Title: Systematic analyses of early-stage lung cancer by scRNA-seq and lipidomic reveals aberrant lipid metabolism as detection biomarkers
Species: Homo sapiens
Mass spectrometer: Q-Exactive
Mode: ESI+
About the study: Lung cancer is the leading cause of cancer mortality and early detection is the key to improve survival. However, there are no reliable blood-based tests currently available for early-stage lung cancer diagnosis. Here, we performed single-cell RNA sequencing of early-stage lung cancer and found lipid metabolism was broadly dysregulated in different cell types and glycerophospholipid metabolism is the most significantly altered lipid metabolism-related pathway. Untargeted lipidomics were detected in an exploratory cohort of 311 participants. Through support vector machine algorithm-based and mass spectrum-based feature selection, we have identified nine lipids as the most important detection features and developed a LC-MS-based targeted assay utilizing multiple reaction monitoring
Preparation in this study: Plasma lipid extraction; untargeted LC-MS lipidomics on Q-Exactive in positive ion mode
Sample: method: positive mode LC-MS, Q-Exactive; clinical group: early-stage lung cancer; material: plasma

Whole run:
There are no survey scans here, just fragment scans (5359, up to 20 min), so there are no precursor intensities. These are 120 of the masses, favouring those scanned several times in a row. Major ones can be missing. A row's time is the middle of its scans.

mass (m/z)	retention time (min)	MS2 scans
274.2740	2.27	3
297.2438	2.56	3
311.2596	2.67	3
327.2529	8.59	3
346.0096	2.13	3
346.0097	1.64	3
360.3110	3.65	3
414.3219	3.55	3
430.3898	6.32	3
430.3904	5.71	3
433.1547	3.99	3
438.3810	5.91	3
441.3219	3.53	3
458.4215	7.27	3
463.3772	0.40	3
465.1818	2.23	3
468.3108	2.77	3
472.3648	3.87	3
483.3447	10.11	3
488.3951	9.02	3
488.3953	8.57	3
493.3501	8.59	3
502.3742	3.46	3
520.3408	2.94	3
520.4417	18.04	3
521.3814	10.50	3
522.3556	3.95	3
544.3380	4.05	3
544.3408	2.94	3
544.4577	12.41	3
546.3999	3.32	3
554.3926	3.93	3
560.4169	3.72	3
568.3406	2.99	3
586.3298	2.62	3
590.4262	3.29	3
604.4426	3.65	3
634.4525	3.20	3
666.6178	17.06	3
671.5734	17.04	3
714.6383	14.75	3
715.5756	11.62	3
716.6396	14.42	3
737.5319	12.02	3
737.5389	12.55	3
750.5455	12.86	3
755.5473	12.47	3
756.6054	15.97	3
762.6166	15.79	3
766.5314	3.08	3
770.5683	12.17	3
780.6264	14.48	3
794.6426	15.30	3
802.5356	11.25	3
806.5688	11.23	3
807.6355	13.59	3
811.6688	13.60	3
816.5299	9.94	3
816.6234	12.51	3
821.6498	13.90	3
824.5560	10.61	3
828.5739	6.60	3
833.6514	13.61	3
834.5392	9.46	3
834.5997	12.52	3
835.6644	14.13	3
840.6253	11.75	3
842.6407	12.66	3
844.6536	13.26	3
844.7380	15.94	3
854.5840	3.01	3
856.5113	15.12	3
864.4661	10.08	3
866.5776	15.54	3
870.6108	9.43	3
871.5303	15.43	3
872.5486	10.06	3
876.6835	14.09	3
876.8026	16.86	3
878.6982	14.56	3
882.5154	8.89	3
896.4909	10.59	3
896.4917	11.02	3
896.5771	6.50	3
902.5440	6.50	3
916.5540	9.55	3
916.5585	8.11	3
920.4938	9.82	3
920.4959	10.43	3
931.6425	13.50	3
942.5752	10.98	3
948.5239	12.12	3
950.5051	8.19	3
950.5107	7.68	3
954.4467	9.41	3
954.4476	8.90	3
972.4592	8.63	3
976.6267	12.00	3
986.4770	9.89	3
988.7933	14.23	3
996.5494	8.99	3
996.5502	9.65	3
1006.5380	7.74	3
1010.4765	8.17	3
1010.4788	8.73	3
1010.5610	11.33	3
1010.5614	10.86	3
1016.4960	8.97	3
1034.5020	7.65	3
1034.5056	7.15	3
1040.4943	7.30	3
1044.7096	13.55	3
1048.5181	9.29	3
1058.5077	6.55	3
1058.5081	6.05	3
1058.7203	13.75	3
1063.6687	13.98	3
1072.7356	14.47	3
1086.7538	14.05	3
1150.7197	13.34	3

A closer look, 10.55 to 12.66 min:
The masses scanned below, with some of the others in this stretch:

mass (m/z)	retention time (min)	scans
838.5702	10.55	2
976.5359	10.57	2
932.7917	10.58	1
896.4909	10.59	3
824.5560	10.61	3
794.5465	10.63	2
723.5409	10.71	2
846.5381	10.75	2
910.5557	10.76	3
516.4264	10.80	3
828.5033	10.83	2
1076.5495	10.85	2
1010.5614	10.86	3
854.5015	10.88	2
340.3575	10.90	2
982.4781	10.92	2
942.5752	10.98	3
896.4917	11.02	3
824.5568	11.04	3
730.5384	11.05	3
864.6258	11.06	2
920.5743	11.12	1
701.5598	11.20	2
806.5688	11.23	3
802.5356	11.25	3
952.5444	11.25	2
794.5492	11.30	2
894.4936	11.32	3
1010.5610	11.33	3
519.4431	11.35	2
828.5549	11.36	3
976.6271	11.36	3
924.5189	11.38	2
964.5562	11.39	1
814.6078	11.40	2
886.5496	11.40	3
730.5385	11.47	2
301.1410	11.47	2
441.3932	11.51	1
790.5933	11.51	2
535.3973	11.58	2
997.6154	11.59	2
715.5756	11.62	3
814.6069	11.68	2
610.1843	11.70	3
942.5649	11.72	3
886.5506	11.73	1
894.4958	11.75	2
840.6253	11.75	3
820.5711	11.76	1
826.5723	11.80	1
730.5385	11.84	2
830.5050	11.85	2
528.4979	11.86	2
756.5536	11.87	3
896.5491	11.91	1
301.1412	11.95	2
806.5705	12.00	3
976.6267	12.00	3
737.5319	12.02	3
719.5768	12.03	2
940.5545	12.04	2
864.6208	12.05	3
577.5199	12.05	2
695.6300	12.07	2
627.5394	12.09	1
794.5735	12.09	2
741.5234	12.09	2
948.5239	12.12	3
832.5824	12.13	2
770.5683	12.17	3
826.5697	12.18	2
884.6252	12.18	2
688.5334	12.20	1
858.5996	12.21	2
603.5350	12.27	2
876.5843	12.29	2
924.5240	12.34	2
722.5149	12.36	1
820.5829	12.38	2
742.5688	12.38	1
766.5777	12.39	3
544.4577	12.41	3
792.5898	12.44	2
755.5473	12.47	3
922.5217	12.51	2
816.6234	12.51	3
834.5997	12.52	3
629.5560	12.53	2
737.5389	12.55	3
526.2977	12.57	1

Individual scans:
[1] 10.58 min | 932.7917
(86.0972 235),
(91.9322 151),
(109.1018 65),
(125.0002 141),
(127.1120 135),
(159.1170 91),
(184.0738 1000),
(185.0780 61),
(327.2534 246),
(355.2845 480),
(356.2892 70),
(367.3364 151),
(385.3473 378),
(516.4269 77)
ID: By mass alone: 109.1018 C8H13+, 86.0972 C5H12N+.

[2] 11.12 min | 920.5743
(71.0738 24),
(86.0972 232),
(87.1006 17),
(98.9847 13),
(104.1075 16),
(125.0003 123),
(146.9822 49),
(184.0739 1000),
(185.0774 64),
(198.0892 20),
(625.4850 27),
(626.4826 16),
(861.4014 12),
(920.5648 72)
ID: Tentative composition C50H83NO12P+. (p = 0.61). Class: Glycerophospholipids.
Candidates, with the chance of each:
CCC=CCC=CCC=CCC=CCC=CCC=CCCC(=O)OCC(COP(=O)(O)OCC[N+](C)(C)C)OC(=O)CCCC=CCC1C(O)CC(O)OC1C=CC(O)CCCCC as [M+H]+ (0.05)
CCC=CCC=CCC=CCC=CCC=CCC=CCCC(=O)OCC(COP(=O)(O)OCC[N+](C)(C)C)OC(=O)CCCCC(=O)CC1C(O)CC(O)C1C=CC(O)CCCCC as [M+H]+ (0.04)
CCC=CCC=CCC=CCC=CCC=CCC=CCCC(=O)OC(COC(=O)CCCC=CCC1C(O)CC(O)OC1C=CC(O)CCCCC)COP(=O)([O-])OCC[N+](C)(C)C as [M+H]+ (0.03)
something else (0.88)
Annotated peaks:
86.0972 C5H12N+
125.0003 C2H6O4P+
920.5648 C50H83NO12P+ precursor

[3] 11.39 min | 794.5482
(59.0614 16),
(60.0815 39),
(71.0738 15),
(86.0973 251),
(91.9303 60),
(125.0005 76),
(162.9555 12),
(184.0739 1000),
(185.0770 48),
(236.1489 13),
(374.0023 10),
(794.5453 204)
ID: Tentative composition C45H79NO8P+.

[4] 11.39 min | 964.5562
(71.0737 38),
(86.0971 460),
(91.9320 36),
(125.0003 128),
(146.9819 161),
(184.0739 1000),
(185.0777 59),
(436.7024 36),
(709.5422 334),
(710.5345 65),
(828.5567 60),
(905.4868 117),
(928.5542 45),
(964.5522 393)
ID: Losses from the precursor: C3H9N to 905.4868. By mass alone: 86.0971 C5H12N+.

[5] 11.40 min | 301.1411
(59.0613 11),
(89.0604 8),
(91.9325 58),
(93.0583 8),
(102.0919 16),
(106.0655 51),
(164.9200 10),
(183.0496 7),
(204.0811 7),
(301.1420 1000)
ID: By mass alone: 106.0655 C7H8N+, 89.0604 C4H9O2+, 59.0613 C2H7N2+.

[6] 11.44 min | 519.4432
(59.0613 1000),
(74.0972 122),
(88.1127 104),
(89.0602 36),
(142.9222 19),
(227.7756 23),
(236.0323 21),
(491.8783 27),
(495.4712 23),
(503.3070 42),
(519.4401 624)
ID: By mass alone: 88.1127 C5H14N+, 74.0972 C4H12N+, 59.0613 C2H7N2+.

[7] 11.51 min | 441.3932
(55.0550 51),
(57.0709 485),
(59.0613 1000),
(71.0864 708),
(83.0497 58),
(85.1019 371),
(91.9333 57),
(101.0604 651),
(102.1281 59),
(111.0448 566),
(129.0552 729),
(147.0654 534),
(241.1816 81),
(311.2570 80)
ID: Likely formula C27H52O4 ([M+H]+, ion C27H53O4+). (p = 0.90).
Candidates for C27H52O4 [M+H]+, with the chance of each:
CCCCCCCCCCCCCOC(=O)CCCCC(=O)OCCCCCCCC (in silico) (0.14)
something else (0.86)
Annotated peaks:
55.0550 C4H7+
57.0709 C4H9+
71.0864 C5H11+
83.0497 C5H7O+
85.1019 C6H13+
101.0604 C5H9O2+
111.0448 C6H7O2+
129.0552 C6H9O3+
147.0654 C6H11O4+
241.1816 C14H25O3+

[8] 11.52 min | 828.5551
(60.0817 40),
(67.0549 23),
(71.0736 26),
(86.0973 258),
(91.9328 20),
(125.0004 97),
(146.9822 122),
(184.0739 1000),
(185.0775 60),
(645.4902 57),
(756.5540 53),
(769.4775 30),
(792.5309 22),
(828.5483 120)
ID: Tentative composition C46H80NNaO8P+. (p = 0.85).
Annotated peaks:
60.0817 C3H10N+
86.0973 C5H12N+
146.9822 C2H5NaO4P+
828.5483 C46H80NNaO8P+ precursor

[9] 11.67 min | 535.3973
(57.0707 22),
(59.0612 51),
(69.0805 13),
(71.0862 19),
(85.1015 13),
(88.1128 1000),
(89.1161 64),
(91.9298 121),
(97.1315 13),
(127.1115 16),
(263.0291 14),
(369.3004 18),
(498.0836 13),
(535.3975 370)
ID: Composition C30H56NaO6+; not identified further. A better scan would help confirm this. Much of the strong signal is not assigned to this ion.

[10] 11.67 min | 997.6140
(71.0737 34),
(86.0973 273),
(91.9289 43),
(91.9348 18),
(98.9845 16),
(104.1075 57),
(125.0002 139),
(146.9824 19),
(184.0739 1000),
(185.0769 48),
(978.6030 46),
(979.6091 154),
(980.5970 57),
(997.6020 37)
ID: Losses from the precursor: H2O to 979.6091. By mass alone: 104.1075 C5H14NO+, 86.0973 C5H12N+.

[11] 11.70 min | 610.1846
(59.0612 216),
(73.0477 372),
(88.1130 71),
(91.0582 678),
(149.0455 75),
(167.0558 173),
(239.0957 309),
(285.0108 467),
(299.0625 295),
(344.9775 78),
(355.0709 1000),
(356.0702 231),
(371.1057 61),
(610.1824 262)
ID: Reads as siloxane background ion. (p = 0.95)

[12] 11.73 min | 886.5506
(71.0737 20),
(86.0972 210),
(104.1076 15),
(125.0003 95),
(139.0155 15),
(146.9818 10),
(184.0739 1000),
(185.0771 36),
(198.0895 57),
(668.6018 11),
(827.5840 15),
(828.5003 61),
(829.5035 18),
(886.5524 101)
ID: Tentative composition C48H82NNaO10P+. This ion alone may not settle the call. (p = 0.53).
Annotated peaks:
86.0972 C5H12N+
886.5524 C48H82NNaO10P+ precursor

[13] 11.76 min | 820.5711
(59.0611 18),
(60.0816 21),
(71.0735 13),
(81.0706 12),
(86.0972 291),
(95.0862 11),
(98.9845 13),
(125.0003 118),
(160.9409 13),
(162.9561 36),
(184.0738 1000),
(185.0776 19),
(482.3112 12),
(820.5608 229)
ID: Tentative composition C43H83NO11P+. (p = 0.63). Class: Glycerophospholipids.
Annotated peaks:
86.0972 C5H12N+
125.0003 C2H6O4P+

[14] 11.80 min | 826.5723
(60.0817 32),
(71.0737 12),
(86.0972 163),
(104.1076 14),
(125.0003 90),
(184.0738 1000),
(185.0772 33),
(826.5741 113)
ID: Tentative composition C49H81NO7P+. This ion alone may not settle the call. (p = 0.57).
Annotated peaks:
86.0972 C5H12N+
125.0003 C2H6O4P+
826.5741 C49H81NO7P+ precursor

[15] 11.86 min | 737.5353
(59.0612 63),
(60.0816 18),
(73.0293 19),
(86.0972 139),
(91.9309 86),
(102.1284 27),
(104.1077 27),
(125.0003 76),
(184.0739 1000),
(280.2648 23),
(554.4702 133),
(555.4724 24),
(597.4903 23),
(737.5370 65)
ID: By mass alone: 86.0972 C5H12N+, 59.0612 C2H7N2+.

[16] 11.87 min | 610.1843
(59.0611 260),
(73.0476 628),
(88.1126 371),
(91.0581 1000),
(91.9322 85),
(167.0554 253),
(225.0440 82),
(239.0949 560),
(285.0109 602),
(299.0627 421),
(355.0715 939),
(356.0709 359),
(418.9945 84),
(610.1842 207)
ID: Reads as siloxane background ion. (p = 0.95)

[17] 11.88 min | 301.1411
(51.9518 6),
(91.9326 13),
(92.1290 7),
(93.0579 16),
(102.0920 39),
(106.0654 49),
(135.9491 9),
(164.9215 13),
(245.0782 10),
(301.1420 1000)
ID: Losses from the precursor: C4H8 to 245.0782. By mass alone: 106.0654 C7H8N+.

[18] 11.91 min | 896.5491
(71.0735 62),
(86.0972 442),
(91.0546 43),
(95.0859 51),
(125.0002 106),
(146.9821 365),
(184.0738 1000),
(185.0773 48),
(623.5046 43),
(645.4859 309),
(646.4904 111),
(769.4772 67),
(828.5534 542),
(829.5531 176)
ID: By mass alone: 95.0859 C7H11+, 86.0972 C5H12N+.

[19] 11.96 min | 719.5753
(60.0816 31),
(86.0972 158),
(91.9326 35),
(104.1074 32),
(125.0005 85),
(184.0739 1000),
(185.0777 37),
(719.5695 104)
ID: Likely formula C39H79N2O7P ([M+H]+, ion C39H80N2O7P+). (p = 0.87).
Annotated peaks:
86.0972 C5H12N+
125.0005 C2H6O4P+
719.5695 C39H80N2O7P+ precursor

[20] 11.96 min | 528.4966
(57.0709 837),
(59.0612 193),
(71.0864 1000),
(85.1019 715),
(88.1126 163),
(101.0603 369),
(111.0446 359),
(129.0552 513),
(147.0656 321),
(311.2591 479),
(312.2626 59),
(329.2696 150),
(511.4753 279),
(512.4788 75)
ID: Likely formula C32H62O4 ([M+NH4]+, ion C32H66NO4+). (p = 0.89).
Candidates for C32H62O4 [M+NH4]+, with the chance of each:
bis(11-methyldodecyl) hexanedioate, CC(C)CCCCCCCCCCOC(=O)CCCCC(=O)OCCCCCCCCCCC(C)C (0.16)
ditridecyl hexanedioate, CCCCCCCCCCCCCOC(=O)CCCCC(=O)OCCCCCCCCCCCCC (0.12)
something else (0.72)
Annotated peaks:
57.0709 C4H9+
71.0864 C5H11+
85.1019 C6H13+
101.0603 C5H9O2+
111.0446 C6H7O2+
129.0552 C6H9O3+
147.0656 C6H11O4+
329.2696 C19H37O4+ loss of C13H29N
511.4753 C32H63O4+ loss of NH3

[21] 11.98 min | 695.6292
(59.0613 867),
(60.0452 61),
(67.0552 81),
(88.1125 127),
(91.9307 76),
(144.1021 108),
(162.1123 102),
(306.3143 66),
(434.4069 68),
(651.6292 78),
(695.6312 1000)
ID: Tentative composition C42H83N2O5+. A better scan would help confirm this. (p = 0.73).
Annotated peaks:
59.0613 C2H7N2+
60.0452 C2H6NO+
67.0552 C5H7+
88.1125 C5H14N+
144.1021 C7H14NO2+
162.1123 C7H16NO3+
695.6312 C42H83N2O5+ precursor

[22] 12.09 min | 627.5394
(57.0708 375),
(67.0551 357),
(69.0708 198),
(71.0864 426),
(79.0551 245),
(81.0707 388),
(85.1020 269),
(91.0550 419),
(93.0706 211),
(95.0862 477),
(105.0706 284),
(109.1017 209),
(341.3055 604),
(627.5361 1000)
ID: Tentative composition C41H71O4+. (p = 0.51).
Annotated peaks:
57.0708 C4H9+
67.0551 C5H7+
69.0708 C5H9+
71.0864 C5H11+
79.0551 C6H7+
81.0707 C6H9+
85.1020 C6H13+
91.0550 C7H7+
93.0706 C7H9+
95.0862 C7H11+
105.0706 C8H9+
109.1017 C8H13+
341.3055 C21H41O3+
627.5361 C41H71O4+ precursor

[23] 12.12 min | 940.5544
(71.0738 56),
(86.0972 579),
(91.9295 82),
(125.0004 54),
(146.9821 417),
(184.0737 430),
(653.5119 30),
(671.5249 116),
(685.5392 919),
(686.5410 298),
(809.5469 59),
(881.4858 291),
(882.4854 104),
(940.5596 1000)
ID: Losses from the precursor: C3H9N to 881.4858. By mass alone: 86.0972 C5H12N+.

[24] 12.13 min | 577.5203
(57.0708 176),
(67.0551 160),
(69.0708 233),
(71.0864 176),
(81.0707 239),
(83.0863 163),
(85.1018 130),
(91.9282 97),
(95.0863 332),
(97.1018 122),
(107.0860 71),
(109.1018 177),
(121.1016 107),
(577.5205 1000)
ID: Composition C37H69O4+; not identified further. A better scan would help confirm this. (p = 0.95).
Annotated peaks:
57.0708 C4H9+
67.0551 C5H7+
69.0708 C5H9+
71.0864 C5H11+
81.0707 C6H9+
83.0863 C6H11+
85.1018 C6H13+
95.0863 C7H11+
97.1018 C7H13+
107.0860 C8H11+
109.1018 C8H13+
121.1016 C9H13+
577.5205 C37H69O4+ precursor

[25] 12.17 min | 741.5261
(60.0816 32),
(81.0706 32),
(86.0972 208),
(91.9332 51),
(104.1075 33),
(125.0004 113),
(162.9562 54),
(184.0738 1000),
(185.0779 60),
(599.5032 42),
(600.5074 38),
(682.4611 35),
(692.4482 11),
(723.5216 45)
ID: Tentatively the lipid PE 36:4 (C41H74NO8P, [M+H]+). The selected precursor is its M+1 isotope peak. (p = 0.54)

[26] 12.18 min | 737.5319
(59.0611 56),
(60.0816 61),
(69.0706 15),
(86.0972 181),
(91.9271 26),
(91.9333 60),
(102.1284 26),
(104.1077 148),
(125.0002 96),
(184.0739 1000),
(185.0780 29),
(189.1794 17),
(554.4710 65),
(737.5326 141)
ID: By mass alone: 104.1077 C5H14NO+, 86.0972 C5H12N+, 60.0816 C3H10N+, 59.0611 C2H7N2+.

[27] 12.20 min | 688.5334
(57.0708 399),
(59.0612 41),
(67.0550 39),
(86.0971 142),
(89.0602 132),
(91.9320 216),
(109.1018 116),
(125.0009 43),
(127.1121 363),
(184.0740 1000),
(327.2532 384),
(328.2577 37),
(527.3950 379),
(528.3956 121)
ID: By mass alone: 109.1018 C8H13+, 89.0602 C4H9O2+, 86.0971 C5H12N+, 57.0708 C4H9+.

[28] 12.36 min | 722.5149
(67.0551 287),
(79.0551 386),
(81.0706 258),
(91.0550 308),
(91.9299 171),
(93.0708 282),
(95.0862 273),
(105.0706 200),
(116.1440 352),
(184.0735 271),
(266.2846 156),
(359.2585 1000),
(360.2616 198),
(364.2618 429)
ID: Composition C41H73NO7P+; not identified further. (p = 0.96).
Annotated peaks:
67.0551 C5H7+
79.0551 C6H7+
81.0706 C6H9+
91.0550 C7H7+
93.0708 C7H9+
95.0862 C7H11+
105.0706 C8H9+
116.1440 C7H18N+
266.2846 C18H36N+
359.2585 C23H35O3+
364.2618 C18H39NO4P+

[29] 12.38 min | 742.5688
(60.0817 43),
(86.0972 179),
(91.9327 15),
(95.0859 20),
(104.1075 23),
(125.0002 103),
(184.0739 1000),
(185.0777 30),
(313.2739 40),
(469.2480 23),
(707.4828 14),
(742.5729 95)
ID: Probably PC O-34:3, C42H80NO7P, as [M+H]+. (p = 0.87).
Annotated peaks:
60.0817 C3H10N+
86.0972 C5H12N+
125.0002 C2H6O4P+
313.2739 C19H37O3+
742.5729 C42H81NO7P+ precursor

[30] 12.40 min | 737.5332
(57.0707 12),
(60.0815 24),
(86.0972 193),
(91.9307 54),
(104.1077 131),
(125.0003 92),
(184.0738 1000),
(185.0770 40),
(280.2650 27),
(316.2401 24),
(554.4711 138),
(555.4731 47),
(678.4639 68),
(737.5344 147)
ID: By mass alone: 104.1077 C5H14NO+, 86.0972 C5H12N+.

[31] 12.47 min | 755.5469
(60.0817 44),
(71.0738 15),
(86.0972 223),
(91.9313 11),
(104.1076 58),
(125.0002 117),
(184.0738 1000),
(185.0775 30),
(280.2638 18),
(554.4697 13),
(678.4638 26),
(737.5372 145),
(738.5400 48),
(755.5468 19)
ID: Losses from the precursor: H2O to 737.5372. By mass alone: 104.1076 C5H14NO+, 86.0972 C5H12N+.

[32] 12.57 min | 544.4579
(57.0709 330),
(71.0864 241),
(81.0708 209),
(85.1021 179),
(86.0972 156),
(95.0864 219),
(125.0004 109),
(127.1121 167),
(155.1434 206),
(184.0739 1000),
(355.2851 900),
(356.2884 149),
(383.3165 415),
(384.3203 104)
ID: By mass alone: 95.0864 C7H11+, 86.0972 C5H12N+, 85.1021 C6H13+, 81.0708 C6H9+, 71.0864 C5H11+, 57.0709 C4H9+.

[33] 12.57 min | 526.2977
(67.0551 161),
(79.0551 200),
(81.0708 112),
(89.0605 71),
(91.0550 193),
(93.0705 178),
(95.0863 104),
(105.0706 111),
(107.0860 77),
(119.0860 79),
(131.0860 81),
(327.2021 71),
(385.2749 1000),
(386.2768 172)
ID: Tentative formulas, best first: C31H44NO4S+ 0.14; C34H40NO4+ 0.14. By mass alone: 131.0860 C10H11+, 119.0860 C9H11+, 107.0860 C8H11+, 105.0706 C8H9+, 95.0863 C7H11+, 93.0705 C7H9+, 91.0550 C7H7+, 89.0605 C4H9O2+, 81.0708 C6H9+, 79.0551 C6H7+, 67.0551 C5H7+.

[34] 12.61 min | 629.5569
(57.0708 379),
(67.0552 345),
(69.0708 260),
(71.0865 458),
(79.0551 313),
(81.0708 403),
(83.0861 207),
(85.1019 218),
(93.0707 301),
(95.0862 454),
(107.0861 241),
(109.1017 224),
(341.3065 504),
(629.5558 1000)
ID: Tentative composition C41H73O4+. (p = 0.74).
Annotated peaks:
57.0708 C4H9+
67.0552 C5H7+
69.0708 C5H9+
71.0865 C5H11+
79.0551 C6H7+
81.0708 C6H9+
83.0861 C6H11+
85.1019 C6H13+
93.0707 C7H9+
95.0862 C7H11+
107.0861 C8H11+
109.1017 C8H13+
341.3065 C21H41O3+
629.5558 C41H73O4+ precursor

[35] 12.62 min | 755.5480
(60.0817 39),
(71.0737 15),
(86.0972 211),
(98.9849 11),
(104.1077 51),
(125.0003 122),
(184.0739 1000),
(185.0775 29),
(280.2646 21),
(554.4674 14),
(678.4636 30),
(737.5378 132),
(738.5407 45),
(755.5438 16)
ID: Losses from the precursor: H2O to 737.5378. By mass alone: 104.1077 C5H14NO+, 86.0972 C5H12N+.

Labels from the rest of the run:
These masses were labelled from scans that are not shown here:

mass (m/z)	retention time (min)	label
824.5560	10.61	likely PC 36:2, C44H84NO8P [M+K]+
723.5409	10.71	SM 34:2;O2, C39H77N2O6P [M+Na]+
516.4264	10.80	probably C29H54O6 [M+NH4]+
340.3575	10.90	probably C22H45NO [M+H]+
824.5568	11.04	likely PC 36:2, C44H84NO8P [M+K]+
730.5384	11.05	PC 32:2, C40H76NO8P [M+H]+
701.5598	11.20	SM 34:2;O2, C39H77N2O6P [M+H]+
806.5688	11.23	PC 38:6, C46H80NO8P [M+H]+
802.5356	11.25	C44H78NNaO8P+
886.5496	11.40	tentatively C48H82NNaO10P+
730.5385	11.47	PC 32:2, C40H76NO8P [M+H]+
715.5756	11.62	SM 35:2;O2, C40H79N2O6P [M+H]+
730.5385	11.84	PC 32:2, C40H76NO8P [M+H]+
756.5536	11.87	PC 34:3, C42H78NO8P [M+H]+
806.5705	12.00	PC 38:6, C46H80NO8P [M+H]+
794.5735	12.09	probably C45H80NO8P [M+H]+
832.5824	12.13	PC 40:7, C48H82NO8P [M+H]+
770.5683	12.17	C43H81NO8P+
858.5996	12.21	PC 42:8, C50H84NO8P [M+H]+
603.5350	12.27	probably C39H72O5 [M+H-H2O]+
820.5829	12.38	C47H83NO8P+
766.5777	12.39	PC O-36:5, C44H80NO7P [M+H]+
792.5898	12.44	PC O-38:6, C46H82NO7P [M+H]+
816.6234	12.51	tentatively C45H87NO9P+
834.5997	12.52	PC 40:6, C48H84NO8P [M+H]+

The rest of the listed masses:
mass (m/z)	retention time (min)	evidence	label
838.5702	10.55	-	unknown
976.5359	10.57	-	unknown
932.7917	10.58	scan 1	unknown
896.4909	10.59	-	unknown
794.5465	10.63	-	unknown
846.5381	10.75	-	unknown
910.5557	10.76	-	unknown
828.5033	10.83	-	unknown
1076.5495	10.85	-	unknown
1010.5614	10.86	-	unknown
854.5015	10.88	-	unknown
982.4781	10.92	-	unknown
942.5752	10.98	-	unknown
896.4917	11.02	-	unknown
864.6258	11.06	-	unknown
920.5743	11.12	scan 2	tentatively C50H83NO12P+
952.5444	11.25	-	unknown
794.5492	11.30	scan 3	perhaps an isotope peak of C45H79NO8P+
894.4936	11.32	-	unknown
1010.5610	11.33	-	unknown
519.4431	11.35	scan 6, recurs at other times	unknown (perhaps background, or a peak's tail)
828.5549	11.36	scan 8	tentatively C46H80NNaO8P+
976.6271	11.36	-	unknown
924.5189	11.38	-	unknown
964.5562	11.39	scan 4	unknown
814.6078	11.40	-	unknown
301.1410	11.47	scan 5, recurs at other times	unknown (perhaps background, or a peak's tail)
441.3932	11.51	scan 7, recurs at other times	probably C27H52O4 [M+H]+ (perhaps background, or a peak's tail)
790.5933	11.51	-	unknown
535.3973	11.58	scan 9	probably C30H56NaO6+ (the spectrum may be mixed)
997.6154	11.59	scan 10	unknown
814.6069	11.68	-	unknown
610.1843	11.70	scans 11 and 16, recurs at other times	probably a siloxane background ion (perhaps background, or a peak's tail)
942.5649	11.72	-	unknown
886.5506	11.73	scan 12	tentatively C48H82NNaO10P+
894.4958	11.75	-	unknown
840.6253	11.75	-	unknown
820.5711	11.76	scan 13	tentatively C43H83NO11P+
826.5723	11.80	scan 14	tentatively C49H81NO7P+
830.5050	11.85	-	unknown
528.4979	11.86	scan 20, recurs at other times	probably C32H62O4 [M+NH4]+ (perhaps background, or a peak's tail)
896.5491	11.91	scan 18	unknown
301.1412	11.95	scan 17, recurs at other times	unknown (perhaps background, or a peak's tail)
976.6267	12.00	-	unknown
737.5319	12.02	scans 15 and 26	unknown
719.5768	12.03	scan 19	probably C39H79N2O7P [M+H]+
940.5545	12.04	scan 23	unknown
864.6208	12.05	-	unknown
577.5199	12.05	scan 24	probably C37H69O4+
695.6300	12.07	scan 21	tentatively C42H83N2O5+
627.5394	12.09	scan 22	tentatively C41H71O4+
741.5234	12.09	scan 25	perhaps an isotope peak of C41H75NO8P+
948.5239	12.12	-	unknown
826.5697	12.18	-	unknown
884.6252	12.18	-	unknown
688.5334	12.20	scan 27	unknown
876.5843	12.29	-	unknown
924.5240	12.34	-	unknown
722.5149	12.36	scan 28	C41H73NO7P+
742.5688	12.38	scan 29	likely PC O-34:3, C42H80NO7P [M+H]+
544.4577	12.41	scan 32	unknown
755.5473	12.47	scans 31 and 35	unknown
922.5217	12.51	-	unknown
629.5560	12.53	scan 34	tentatively C41H73O4+
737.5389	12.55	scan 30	unknown
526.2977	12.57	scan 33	unknown